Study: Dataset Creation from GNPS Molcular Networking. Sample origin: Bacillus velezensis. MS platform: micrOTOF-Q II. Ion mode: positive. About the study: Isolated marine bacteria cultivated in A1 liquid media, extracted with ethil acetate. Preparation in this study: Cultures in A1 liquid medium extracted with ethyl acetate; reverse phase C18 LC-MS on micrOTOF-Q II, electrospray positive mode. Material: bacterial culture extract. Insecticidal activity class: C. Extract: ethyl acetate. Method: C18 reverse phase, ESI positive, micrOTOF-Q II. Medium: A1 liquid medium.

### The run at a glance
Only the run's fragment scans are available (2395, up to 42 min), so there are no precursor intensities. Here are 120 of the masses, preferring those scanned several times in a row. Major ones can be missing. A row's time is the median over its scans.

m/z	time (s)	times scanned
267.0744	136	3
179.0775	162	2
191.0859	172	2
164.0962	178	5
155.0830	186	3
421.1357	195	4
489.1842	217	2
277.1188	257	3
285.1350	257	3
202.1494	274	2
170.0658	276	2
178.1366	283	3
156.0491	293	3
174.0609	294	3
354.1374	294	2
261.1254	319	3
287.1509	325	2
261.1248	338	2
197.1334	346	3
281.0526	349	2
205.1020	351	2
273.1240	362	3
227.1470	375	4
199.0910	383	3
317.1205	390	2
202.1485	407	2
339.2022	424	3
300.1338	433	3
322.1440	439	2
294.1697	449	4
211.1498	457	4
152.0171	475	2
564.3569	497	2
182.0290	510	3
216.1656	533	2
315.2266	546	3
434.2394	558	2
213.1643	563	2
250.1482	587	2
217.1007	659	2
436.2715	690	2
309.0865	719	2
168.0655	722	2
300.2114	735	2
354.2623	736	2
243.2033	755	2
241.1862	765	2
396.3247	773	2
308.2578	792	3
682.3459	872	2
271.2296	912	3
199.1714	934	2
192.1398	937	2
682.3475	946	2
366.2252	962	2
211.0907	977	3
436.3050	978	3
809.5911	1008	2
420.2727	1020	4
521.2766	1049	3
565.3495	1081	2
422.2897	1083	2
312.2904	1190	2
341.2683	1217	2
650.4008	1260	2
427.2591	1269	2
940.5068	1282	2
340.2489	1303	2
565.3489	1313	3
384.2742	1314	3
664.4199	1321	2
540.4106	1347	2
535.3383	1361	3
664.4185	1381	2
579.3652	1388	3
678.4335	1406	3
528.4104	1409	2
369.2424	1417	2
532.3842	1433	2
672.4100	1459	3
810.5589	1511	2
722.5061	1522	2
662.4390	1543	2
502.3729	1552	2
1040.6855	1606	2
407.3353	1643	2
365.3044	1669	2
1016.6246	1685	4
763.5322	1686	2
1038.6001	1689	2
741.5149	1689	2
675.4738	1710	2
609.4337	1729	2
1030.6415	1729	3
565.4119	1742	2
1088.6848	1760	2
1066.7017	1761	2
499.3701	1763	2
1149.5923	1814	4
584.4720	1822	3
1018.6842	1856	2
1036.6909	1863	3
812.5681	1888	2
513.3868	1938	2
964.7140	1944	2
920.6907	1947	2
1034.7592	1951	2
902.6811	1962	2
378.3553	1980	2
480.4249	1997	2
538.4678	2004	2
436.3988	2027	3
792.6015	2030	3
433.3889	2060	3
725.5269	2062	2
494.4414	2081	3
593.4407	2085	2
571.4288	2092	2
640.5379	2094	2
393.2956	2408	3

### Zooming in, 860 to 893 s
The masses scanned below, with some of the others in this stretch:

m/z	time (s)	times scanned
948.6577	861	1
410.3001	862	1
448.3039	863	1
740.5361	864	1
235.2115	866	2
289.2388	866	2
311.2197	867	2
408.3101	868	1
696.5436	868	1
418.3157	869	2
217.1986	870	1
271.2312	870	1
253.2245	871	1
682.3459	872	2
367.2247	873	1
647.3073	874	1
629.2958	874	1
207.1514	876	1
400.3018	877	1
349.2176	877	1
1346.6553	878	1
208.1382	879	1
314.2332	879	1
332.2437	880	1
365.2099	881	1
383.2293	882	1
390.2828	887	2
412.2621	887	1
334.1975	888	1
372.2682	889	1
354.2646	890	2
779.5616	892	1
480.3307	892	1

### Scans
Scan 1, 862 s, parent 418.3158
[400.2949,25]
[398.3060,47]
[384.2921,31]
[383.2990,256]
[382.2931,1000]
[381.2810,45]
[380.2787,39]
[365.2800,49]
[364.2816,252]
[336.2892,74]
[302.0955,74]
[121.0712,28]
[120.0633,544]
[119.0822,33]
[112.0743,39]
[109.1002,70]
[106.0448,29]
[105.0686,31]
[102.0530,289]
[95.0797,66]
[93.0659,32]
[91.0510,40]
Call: C22H44NO6+; most likely C22H43NO6 as [M+H]+. No structure assigned. Likely class: Carboxylic acids and derivatives.
Chance of each structure for C22H43NO6 [M+H]+:
- 2-(9,10-dihydroxyoctadecanoylamino)-3-hydroxybutanoic acid, CCCCCCCCC(O)C(O)CCCCCCCC(=O)NC(C(=O)O)C(C)O, p=0.11
- not listed, p=0.89
Peaks:
- m/z 382.2931 C22H40NO4+
- m/z 364.2816 C22H38NO3+
- m/z 336.2892 C21H38NO2+
- m/z 120.0633 C4H10NO3+
- m/z 109.1002 C8H13+
- m/z 102.0530 C4H8NO2+

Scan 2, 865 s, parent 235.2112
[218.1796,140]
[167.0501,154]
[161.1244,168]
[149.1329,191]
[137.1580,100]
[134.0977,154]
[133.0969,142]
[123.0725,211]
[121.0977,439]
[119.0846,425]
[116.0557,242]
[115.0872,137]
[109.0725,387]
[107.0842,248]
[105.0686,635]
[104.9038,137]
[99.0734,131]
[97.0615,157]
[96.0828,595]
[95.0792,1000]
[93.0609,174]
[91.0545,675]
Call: Unknown.

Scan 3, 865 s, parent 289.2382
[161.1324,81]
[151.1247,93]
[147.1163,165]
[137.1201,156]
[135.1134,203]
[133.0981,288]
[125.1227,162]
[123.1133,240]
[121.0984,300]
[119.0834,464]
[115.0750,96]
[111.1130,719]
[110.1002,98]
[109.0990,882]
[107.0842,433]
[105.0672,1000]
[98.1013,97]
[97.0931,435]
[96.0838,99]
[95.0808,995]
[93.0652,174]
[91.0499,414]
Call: C16H33O4+; most likely C16H32O4 as [M+H]+. No structure assigned. Some main peaks are unassigned, so the spectrum may be mixed.

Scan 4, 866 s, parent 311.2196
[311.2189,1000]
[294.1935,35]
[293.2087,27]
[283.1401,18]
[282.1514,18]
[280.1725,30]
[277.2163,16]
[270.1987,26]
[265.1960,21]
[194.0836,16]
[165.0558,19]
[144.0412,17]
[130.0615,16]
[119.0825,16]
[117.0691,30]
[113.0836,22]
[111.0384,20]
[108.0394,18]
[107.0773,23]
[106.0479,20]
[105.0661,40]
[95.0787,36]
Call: Elutes with scan 3, and the two masses fit one molecule, C16H32O4, as [M+H]+ there and [M+Na]+ here. That would make the ion C16H32NaO4+.

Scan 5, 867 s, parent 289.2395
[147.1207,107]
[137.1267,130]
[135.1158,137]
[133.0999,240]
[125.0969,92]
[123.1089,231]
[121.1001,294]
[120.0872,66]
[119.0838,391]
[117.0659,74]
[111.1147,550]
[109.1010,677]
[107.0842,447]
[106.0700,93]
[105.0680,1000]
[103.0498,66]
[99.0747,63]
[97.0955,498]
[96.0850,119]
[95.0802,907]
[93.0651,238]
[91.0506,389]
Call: C16H33O4+; most likely C16H32O4 as [M+H]+. No structure assigned.
Peaks:
- m/z 135.1158 C10H15+
- m/z 133.0999 C10H13+
- m/z 125.0969 C8H13O+
- m/z 121.1001 C9H13+
- m/z 119.0838 C9H11+
- m/z 111.1147 C8H15+
- m/z 109.1010 C8H13+
- m/z 107.0842 C8H11+
- m/z 105.0680 C8H9+

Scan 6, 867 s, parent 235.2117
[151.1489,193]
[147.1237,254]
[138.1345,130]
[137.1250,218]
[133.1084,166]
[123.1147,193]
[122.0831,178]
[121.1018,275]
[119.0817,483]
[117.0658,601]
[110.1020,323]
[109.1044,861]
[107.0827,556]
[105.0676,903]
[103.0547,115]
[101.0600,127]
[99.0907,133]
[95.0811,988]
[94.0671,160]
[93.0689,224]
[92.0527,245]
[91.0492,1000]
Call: Fragments with one fitting formula: 147.1237 C5H15N4O+, 99.0907 C5H11N2+.

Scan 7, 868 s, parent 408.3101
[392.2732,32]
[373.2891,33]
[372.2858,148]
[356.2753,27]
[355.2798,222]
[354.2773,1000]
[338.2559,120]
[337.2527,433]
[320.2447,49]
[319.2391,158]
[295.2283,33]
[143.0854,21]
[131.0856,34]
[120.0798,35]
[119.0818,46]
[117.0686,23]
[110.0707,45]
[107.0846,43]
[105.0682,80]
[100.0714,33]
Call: C24H42NO4+; most likely C24H41NO4 as [M+H]+. No structure assigned.
Chance of each structure for C24H41NO4 [M+H]+:
- CC(CCC(N)=O)C1CCC2C3C(O)CC4CC(O)CCC4(C)C3CC(O)C12C, p=0.20
- CC(CCC(N)=O)C1CCC2C3C(O)C(O)C4CC(O)CCC4(C)C3CCC12C (in silico), p=0.03
- not listed, p=0.77
Peaks:
- m/z 372.2858 C24H38NO2+
- m/z 354.2773 C24H36NO+
- m/z 337.2527 C24H33O+
- m/z 319.2391 C24H31+
- m/z 107.0846 C8H11+
- m/z 105.0682 C8H9+

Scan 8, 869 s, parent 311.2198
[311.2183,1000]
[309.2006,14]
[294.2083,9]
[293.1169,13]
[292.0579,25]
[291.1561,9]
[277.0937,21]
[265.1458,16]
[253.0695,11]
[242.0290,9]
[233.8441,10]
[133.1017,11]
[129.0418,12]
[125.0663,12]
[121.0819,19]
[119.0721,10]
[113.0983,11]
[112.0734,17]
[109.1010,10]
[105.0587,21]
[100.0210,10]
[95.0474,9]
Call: Elutes with scan 3, and the two masses fit one molecule, C16H32O4, as [M+H]+ there and [M+Na]+ here. That would make the ion C16H32NaO4+.

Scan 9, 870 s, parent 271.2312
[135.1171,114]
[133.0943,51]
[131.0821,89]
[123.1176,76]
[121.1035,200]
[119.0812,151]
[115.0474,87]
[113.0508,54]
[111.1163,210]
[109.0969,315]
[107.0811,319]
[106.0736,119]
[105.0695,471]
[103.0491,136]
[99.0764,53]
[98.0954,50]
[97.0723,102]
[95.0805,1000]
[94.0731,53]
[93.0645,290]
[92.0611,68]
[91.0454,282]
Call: Unknown.

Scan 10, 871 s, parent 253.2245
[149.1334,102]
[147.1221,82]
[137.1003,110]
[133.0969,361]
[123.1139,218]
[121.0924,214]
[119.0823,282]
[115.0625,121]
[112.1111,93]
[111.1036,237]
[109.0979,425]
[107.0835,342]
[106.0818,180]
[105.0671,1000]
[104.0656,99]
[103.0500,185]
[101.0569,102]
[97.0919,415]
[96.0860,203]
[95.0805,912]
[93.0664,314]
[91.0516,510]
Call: Fragments with one fitting formula: 112.1111 C7H14N+.

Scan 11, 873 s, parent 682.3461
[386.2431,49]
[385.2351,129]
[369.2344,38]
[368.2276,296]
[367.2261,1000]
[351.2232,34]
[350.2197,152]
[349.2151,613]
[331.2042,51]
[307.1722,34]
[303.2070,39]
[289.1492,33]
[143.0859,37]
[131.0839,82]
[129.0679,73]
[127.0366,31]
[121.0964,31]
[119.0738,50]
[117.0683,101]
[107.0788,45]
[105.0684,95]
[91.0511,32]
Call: Ranked ion formulas (unconfirmed): C34H52NO13+ 0.21.

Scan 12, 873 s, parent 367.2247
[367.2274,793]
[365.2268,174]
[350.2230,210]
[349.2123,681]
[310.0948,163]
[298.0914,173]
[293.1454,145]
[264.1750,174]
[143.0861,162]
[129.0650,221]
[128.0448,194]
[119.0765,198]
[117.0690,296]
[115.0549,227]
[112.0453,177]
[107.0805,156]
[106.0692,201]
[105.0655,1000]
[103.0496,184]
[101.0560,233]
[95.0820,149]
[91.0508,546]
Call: Best ion formula, uncertain: C24H31O3+. May be an in-source fragment. Some main peaks are unassigned, so the spectrum may be mixed.

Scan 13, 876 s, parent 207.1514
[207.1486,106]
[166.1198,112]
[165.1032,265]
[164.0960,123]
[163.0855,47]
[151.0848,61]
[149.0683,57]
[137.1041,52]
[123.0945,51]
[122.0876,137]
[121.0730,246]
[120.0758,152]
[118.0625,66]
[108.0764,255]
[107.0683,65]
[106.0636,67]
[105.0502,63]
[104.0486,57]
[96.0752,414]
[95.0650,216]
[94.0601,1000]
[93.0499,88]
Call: Losses from the precursor: C3H6 to 165.1032.

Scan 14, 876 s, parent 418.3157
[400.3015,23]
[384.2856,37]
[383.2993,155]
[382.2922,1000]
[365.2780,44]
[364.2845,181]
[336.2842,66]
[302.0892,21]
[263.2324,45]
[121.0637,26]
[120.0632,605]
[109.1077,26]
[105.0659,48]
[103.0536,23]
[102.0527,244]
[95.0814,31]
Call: C22H44NO6+; most likely C22H43NO6 as [M+H]+. No structure assigned.
Chance of each structure for C22H43NO6 [M+H]+:
- 2-(9,10-dihydroxyoctadecanoylamino)-3-hydroxybutanoic acid, CCCCCCCCC(O)C(O)CCCCCCCC(=O)NC(C(=O)O)C(C)O, p=0.12
- not listed, p=0.88
Peaks:
- m/z 382.2922 C22H40NO4+
- m/z 364.2845 C22H38NO3+
- m/z 336.2842 C21H38NO2+
- m/z 120.0632 C4H10NO3+
- m/z 102.0527 C4H8NO2+

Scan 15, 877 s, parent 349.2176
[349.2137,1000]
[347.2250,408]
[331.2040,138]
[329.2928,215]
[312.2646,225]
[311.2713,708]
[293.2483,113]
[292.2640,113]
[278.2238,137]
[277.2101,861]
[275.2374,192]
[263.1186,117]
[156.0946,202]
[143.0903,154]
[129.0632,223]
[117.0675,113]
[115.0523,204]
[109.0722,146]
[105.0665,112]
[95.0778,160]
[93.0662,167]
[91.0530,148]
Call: Losses from the precursor: H2O to 331.2040.

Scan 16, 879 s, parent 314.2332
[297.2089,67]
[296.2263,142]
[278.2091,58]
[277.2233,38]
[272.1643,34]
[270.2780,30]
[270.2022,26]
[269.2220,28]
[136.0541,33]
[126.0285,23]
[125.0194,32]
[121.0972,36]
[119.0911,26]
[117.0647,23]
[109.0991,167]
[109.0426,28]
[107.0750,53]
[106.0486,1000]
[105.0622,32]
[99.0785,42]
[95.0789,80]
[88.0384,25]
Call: Ion formula C17H32NO4+; adduct and structure open.
Peaks:
- m/z 278.2091 C17H28NO2+
- m/z 109.0991 C8H13+
- m/z 106.0486 C3H8NO3+
- m/z 99.0785 C6H11O+

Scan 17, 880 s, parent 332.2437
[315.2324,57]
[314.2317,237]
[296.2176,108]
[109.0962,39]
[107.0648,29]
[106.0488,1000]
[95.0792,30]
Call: C17H34NO5+; most likely C17H33NO5 as [M+H]+. No structure assigned.
Peaks:
- m/z 314.2317 C17H32NO4+
- m/z 296.2176 C17H30NO3+
- m/z 106.0488 C3H8NO3+

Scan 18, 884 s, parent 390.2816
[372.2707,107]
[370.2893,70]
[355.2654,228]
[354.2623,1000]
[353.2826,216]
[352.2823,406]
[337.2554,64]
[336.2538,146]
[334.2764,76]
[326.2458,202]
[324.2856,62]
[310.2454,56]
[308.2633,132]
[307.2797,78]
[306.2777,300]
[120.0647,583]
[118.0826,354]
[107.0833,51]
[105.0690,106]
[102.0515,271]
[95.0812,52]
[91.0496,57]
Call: C20H40NO6+; most likely C20H39NO6 as [M+H]+. No structure assigned. A better scan would help confirm this.
Chance of each structure for C20H39NO6 [M+H]+:
- CC(O)C(NC(=O)CCCCCCCC(O)CCCCCCCO)C(=O)O (in silico), p=0.05
- CC(O)C(NC(=O)CCCCCCCCC(O)CCCCCCO)C(=O)O (in silico), p=0.03
- CCCCCCC(O)C(O)CCCCCCCC(=O)NC(C(=O)O)C(C)O (in silico), p=0.03
- not listed, p=0.89
Peaks:
- m/z 372.2707 C20H38NO5+
- m/z 354.2623 C20H36NO4+
- m/z 336.2538 C20H34NO3+
- m/z 120.0647 C4H10NO3+
- m/z 107.0833 C8H11+
- m/z 105.0690 C8H9+

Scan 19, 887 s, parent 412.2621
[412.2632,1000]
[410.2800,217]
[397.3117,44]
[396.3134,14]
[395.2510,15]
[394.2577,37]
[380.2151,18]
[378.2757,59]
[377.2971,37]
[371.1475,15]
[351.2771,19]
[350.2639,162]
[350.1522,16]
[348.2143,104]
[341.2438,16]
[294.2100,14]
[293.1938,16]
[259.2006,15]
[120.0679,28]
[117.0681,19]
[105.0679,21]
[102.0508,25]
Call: Appears at about the same time as scan 18, and the two masses fit one molecule, C20H39NO6, as [M+H]+ there and [M+Na]+ here. So this ion is probably C20H39NNaO6+.

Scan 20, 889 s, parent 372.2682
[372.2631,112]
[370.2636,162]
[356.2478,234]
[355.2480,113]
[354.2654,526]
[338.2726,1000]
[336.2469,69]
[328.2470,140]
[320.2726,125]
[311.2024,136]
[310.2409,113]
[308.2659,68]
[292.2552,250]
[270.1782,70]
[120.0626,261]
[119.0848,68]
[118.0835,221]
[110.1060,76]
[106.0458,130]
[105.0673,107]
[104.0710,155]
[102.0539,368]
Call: Fragments with one fitting formula: 104.0710 C4H10NO2+, 102.0539 C4H8NO2+.

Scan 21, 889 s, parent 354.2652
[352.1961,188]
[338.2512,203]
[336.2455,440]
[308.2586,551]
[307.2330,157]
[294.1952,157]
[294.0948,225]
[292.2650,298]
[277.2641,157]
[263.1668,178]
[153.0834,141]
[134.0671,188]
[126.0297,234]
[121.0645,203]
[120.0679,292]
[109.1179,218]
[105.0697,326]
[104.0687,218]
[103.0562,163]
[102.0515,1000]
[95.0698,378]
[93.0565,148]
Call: Best ion formula, uncertain: C20H36NO4+.

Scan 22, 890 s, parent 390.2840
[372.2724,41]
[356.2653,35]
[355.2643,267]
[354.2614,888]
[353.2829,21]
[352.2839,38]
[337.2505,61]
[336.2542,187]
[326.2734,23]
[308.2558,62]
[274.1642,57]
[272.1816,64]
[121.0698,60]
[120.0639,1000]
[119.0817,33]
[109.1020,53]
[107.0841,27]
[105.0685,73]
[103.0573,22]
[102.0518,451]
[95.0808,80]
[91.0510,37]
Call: C20H40NO6+; most likely C20H39NO6 as [M+H]+. No structure assigned.
Chance of each structure for C20H39NO6 [M+H]+:
- CC(O)C(NC(=O)CCCCCCCC(O)CCCCCCCO)C(=O)O (in silico), p=0.06
- CC(O)C(NC(=O)CCCCCCCCC(O)CCCCCCO)C(=O)O (in silico), p=0.04
- CCCCCCC(O)C(O)CCCCCCCC(=O)NC(C(=O)O)C(C)O (in silico), p=0.04
- not listed, p=0.86
Peaks:
- m/z 372.2724 C20H38NO5+
- m/z 354.2614 C20H36NO4+
- m/z 336.2542 C20H34NO3+
- m/z 308.2558 C19H34NO2+
- m/z 274.1642 C13H24NO5+
- m/z 272.1816 C14H26NO4+
- m/z 120.0639 C4H10NO3+
- m/z 109.1020 C8H13+
- m/z 105.0685 C8H9+

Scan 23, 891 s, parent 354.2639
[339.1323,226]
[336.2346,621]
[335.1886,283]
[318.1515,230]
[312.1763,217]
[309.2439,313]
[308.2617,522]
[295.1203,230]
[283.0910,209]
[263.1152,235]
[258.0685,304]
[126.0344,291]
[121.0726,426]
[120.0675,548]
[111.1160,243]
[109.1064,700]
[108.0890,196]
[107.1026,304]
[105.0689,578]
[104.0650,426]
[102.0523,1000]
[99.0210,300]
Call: Best ion formula, uncertain: C20H36NO4+.

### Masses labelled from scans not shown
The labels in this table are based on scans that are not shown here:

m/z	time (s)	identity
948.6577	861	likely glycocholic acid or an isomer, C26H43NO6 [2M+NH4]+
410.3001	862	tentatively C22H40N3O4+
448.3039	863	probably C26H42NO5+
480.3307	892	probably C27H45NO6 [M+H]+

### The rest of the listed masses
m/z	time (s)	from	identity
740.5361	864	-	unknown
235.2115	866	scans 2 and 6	unknown
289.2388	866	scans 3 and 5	probably C16H32O4 [M+H]+ (the spectrum may be mixed)
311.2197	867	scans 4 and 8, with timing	probably [M+Na]+ of the molecule that gives 289.2388 (C16H32O4)
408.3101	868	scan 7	probably C24H41NO4 [M+H]+
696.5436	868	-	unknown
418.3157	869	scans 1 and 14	probably C22H43NO6 [M+H]+
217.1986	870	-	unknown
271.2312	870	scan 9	unknown
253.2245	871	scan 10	unknown
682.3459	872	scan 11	unknown
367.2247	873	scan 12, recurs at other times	tentatively C24H31O3+ (the spectrum may be mixed) (perhaps background, or a peak's tail)
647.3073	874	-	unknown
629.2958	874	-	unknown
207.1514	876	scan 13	unknown
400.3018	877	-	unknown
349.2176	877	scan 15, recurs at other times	unknown (perhaps background, or a peak's tail)
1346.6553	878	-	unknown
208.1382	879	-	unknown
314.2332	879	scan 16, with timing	probably [M+H-H2O]+ of the molecule that gives 332.2437 (C17H33NO5)
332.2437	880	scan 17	probably C17H33NO5 [M+H]+
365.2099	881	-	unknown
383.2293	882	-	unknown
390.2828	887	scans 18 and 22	probably C20H39NO6 [M+H]+
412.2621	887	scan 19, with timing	probably [M+Na]+ of the molecule that gives 390.2828 (C20H39NO6)
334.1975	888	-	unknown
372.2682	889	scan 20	unknown
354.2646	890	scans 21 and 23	tentatively C20H36NO4+
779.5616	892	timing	probably [2M+H]+ of the molecule that gives 390.2828 (C20H39NO6)

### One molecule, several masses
- At 866 s, 2 masses probably come from one molecule, C16H32O4: 289.2388 [M+H]+ and 311.2197 [M+Na]+.
- At 880 s, 2 masses probably come from one molecule, C17H33NO5: 332.2437 [M+H]+ and 314.2332 [M+H-H2O]+.
- At 887 s, 3 masses probably come from one molecule, C20H39NO6: 390.2828 [M+H]+, 412.2621 [M+Na]+ and 779.5616 [2M+H]+.